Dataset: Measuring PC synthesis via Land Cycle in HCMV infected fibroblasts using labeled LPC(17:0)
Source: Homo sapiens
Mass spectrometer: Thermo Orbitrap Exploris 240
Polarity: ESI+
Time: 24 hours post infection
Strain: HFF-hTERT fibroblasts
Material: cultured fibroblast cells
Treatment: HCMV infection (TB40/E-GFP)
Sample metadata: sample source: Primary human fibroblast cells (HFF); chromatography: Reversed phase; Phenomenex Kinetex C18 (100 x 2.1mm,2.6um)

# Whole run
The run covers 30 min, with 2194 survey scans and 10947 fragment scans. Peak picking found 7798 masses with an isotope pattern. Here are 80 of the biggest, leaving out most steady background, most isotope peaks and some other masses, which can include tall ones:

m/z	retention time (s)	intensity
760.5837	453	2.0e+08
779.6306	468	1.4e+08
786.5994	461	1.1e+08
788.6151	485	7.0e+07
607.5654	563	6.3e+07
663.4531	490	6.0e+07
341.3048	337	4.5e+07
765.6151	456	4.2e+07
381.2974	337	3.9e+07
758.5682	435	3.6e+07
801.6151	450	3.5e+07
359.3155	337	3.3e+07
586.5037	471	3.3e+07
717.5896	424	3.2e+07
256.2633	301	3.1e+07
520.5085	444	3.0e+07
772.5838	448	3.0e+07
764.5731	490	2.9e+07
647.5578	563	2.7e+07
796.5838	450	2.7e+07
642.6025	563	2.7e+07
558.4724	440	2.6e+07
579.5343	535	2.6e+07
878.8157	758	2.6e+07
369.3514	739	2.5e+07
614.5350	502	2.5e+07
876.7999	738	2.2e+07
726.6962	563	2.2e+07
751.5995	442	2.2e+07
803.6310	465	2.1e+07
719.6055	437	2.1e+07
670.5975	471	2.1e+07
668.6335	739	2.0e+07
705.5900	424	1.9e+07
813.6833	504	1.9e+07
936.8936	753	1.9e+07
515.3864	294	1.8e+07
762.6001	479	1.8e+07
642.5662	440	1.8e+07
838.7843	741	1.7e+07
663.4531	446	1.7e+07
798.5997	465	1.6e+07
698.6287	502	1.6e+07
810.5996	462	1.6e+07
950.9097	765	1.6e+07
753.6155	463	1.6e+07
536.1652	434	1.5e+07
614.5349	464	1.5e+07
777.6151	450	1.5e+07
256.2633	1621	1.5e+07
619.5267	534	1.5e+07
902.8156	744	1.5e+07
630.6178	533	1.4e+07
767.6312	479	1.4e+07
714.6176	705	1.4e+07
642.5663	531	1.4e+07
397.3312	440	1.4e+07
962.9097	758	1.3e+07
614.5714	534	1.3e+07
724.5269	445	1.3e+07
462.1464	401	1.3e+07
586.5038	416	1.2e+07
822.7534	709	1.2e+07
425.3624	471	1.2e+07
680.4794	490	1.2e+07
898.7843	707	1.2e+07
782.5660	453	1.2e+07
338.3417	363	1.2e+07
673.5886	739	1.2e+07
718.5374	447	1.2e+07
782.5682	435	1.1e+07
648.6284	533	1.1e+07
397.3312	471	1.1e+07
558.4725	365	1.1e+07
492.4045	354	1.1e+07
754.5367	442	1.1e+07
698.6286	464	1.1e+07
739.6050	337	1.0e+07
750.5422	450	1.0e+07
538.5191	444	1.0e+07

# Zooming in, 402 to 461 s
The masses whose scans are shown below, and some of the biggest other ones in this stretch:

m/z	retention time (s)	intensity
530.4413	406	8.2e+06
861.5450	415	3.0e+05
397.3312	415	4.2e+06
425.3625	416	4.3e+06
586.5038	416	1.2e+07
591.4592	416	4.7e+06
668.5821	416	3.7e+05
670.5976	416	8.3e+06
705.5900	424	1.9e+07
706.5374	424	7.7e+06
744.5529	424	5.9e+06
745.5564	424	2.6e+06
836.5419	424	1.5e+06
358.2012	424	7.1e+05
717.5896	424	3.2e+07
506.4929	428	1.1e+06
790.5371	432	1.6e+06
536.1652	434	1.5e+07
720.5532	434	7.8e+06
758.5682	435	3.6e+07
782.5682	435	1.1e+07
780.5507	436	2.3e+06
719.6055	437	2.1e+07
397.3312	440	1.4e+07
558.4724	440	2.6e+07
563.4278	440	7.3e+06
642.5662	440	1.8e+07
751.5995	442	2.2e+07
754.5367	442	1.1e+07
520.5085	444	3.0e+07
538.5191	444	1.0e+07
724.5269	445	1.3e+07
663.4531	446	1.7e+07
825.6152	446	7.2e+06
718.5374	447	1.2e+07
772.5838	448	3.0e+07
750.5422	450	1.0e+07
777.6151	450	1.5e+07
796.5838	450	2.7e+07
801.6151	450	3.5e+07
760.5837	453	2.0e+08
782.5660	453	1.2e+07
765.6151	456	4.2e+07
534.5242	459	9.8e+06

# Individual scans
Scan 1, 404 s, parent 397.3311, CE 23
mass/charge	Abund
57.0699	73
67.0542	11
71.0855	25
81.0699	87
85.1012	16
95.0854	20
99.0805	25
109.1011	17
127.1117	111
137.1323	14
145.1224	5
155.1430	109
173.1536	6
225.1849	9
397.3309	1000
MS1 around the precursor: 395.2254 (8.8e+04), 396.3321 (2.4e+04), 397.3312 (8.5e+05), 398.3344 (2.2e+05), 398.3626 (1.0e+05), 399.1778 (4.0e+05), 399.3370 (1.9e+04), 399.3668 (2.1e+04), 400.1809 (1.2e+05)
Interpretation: Peaks explained: 155.1430 C10H19O+, 127.1117 C8H15O+, 81.0699 C6H9+, 57.0699 C4H9+. Composition C24H45O4+; not identified further. Possibly formed in the source. Confidence 0.99.

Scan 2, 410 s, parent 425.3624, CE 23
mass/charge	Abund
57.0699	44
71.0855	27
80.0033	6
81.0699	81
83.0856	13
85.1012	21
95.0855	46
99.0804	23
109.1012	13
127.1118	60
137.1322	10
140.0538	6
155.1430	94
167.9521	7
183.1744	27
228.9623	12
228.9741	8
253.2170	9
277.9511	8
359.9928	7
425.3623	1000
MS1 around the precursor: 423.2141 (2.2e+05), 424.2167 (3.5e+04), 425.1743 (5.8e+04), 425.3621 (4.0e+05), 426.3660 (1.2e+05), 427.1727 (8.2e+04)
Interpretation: Peaks explained: 183.1744 C12H23O+, 155.1430 C10H19O+, 127.1118 C8H15O+, 95.0855 C7H11+, 81.0699 C6H9+, 57.0699 C4H9+. Composition C26H49O4+; not identified further. Possibly formed in the source. Confidence 1.00.

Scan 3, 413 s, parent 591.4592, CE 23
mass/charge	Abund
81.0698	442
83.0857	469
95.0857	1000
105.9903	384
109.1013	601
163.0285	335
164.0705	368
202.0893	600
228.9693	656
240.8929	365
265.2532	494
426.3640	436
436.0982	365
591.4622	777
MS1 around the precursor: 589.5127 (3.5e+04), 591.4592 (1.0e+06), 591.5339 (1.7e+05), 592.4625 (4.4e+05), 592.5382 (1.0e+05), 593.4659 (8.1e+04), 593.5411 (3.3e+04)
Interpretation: Best ion formula, uncertain: C34H64NaO6+.

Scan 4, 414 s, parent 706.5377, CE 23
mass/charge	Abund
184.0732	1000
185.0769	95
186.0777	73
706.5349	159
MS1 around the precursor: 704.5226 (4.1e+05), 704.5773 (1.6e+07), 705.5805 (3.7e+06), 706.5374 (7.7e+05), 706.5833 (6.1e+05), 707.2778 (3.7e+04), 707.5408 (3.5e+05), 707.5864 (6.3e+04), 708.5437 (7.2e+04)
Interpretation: Likely formula C38H76NO8P ([M+H]+, ion C38H77NO8P+). Confidence 0.97.

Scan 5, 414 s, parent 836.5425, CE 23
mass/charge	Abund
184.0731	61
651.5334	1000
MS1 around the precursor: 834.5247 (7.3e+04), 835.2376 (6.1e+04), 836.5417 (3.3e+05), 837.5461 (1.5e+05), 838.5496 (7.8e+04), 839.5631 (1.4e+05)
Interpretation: PS 40:6, C46H78NO10P, [M+H]+; phosphatidylserine by its class-specific fragments.

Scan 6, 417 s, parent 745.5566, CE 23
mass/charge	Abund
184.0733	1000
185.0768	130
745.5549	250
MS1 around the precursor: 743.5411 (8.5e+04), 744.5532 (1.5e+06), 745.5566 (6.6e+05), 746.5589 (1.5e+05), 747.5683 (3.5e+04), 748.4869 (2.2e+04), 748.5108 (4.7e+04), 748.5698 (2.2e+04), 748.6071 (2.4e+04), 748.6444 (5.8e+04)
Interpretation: Best ion formula, uncertain: C41H79NO8P+.

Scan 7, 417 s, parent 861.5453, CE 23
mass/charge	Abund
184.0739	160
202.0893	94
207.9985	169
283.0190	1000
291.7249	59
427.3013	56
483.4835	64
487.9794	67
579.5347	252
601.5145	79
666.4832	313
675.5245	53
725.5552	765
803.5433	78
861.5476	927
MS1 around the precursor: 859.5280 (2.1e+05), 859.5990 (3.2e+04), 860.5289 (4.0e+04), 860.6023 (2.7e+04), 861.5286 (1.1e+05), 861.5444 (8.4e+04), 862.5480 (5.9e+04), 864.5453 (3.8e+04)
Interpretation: Likely the lipid PI 34:0 (C43H83O13P, [M+Na]+). This scan alone may not settle the call. Confidence 0.78. The spectrum may be mixed.

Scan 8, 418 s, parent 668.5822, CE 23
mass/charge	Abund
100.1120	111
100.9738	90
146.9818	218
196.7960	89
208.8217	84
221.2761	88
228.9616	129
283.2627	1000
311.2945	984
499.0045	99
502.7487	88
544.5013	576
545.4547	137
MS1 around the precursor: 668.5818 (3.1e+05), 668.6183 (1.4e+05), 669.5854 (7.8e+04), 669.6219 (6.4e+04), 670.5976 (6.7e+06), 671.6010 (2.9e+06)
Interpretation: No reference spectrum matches. Candidate ion formulas, none certain: C40H78NO6+ 0.34.

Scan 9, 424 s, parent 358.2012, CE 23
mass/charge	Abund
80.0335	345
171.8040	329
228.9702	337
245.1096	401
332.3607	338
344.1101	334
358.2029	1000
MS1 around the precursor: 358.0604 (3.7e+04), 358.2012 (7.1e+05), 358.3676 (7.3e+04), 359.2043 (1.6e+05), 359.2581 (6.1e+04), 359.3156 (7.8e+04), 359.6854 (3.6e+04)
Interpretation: Composition C21H28NO4+; not identified further. This scan alone may not settle the call.

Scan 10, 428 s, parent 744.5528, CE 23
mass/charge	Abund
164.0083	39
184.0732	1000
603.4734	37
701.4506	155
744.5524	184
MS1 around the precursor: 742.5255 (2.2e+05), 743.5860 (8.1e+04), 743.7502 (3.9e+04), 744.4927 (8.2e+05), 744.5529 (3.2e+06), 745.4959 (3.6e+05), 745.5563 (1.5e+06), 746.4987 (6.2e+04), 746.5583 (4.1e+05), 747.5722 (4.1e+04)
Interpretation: Likely formula C41H78NO8P ([M+H]+, ion C41H79NO8P+). Confidence 0.97. Class: Glycerophospholipids.

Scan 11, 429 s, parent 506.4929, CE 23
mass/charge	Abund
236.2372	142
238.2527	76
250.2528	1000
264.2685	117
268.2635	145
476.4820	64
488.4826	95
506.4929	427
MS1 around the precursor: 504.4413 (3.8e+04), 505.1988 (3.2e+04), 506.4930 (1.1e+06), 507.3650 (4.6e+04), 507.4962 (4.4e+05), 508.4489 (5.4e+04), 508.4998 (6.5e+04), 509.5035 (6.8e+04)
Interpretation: Assigned ions: 268.2635 C17H34NO+, 250.2528 C17H32N+. Likely formula C33H65NO3 ([M+H-H2O]+, ion C33H64NO2+). Confidence 0.99.

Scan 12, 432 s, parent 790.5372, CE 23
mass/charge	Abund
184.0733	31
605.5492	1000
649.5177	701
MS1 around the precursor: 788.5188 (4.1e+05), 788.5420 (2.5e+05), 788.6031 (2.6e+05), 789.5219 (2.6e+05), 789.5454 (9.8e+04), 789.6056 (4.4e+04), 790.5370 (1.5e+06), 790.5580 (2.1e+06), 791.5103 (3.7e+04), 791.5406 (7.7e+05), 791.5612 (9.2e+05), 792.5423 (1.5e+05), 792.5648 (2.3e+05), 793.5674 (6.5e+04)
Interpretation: Best ion formula, uncertain: C45H77NO8P+. Confidence 0.89. The spectrum may be mixed.

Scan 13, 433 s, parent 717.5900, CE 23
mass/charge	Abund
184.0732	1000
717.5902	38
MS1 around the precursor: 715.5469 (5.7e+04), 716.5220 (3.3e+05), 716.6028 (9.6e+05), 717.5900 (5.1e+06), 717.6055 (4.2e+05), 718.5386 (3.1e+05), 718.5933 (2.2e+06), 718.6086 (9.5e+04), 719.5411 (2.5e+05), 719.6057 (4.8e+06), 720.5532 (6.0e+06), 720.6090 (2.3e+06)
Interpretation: Likely formula C40H81N2O6P ([M+H]+, ion C40H82N2O6P+). Confidence 0.98.

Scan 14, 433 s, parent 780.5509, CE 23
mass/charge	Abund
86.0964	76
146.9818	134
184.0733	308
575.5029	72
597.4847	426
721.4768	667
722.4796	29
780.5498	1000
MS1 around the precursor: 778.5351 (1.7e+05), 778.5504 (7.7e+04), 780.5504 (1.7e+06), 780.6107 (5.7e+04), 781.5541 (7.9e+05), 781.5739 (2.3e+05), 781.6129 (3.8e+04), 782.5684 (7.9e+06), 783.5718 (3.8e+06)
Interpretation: Peaks explained: 721.4768 C39H71NaO8P+, 575.5029 C37H67O4+, 146.9818 C2H5NaO4P+, 86.0964 C5H12N+. Likely formula C42H80NO8P ([M+Na]+, ion C42H80NNaO8P+). Confidence 0.96. Class: Glycerophospholipids.

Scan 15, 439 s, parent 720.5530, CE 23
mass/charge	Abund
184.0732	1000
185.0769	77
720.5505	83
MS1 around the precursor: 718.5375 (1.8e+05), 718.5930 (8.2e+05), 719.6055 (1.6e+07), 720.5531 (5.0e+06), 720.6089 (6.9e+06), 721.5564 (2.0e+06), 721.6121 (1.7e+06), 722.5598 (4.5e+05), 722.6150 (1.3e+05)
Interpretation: [M+H]+ of PC 31:0, C39H78NO8P. Confidence 0.99.

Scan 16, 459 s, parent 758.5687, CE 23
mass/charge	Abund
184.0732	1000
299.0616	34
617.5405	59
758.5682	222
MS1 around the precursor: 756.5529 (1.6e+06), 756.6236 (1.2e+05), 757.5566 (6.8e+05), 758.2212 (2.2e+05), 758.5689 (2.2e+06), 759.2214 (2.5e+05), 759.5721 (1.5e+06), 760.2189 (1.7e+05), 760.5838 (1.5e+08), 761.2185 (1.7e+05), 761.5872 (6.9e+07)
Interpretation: This mass peaks at the same time as that of scan 14, and together they fit one molecule, C42H80NO8P, as [M+Na]+ there and [M+H]+ here. Fragments are those of a phosphatidylcholine. Mass fits PC 34:2, C42H80NO8P, as [M+H]+.

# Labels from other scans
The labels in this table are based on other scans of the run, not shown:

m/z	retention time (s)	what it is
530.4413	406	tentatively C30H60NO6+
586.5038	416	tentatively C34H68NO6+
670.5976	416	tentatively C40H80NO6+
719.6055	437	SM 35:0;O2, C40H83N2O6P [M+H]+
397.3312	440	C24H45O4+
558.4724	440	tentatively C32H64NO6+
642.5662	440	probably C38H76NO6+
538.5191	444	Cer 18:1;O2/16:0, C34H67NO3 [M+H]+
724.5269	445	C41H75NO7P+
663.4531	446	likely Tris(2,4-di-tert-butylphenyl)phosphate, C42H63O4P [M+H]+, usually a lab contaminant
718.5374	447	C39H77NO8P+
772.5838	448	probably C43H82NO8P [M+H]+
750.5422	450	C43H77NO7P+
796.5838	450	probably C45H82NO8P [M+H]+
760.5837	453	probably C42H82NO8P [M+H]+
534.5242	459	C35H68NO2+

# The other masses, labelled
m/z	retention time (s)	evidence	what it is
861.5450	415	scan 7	likely PI 34:0, C43H83O13P [M+Na]+ (the spectrum may be mixed)
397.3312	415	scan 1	C24H45O4+
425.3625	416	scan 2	C26H49O4+
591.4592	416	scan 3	tentatively C34H64NaO6+
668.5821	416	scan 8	no label
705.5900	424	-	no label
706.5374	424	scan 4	probably C38H76NO8P [M+H]+
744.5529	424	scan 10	probably C41H78NO8P [M+H]+
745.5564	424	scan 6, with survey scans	probably an isotope peak of 744.5529
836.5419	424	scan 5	PS 40:6, C46H78NO10P [M+H]+
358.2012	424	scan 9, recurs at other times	probably C21H28NO4+ (perhaps background, or a peak's tail)
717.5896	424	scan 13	probably C40H81N2O6P [M+H]+
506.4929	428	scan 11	probably C33H65NO3 [M+H-H2O]+
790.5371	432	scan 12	tentatively C45H77NO8P+ (the spectrum may be mixed)
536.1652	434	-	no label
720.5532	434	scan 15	PC 31:0, C39H78NO8P [M+H]+
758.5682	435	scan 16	PC 34:2, C42H80NO8P [M+H]+
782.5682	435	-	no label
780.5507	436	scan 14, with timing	probably [M+Na]+ of the molecule that gives 758.5682 (PC 34:2)
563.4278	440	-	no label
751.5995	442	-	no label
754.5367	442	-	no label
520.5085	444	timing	probably [M+H-H2O]+ of the molecule that gives 538.5191 (Cer 18:1;O2/16:0)
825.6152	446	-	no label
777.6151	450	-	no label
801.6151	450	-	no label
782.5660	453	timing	probably [M+Na]+ of the molecule that gives 760.5837 (C42H82NO8P)
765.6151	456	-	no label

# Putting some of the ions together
- At 435 s, 2 masses probably come from one molecule, PC 34:2 (C42H80NO8P): 758.5682 [M+H]+ and 780.5507 [M+Na]+.
- At 444 s, 2 masses probably come from one molecule, Cer 18:1;O2/16:0 (C34H67NO3): 538.5191 [M+H]+ and 520.5085 [M+H-H2O]+.
- At 453 s, 2 masses probably come from one molecule, C42H82NO8P: 760.5837 [M+H]+ and 782.5660 [M+Na]+.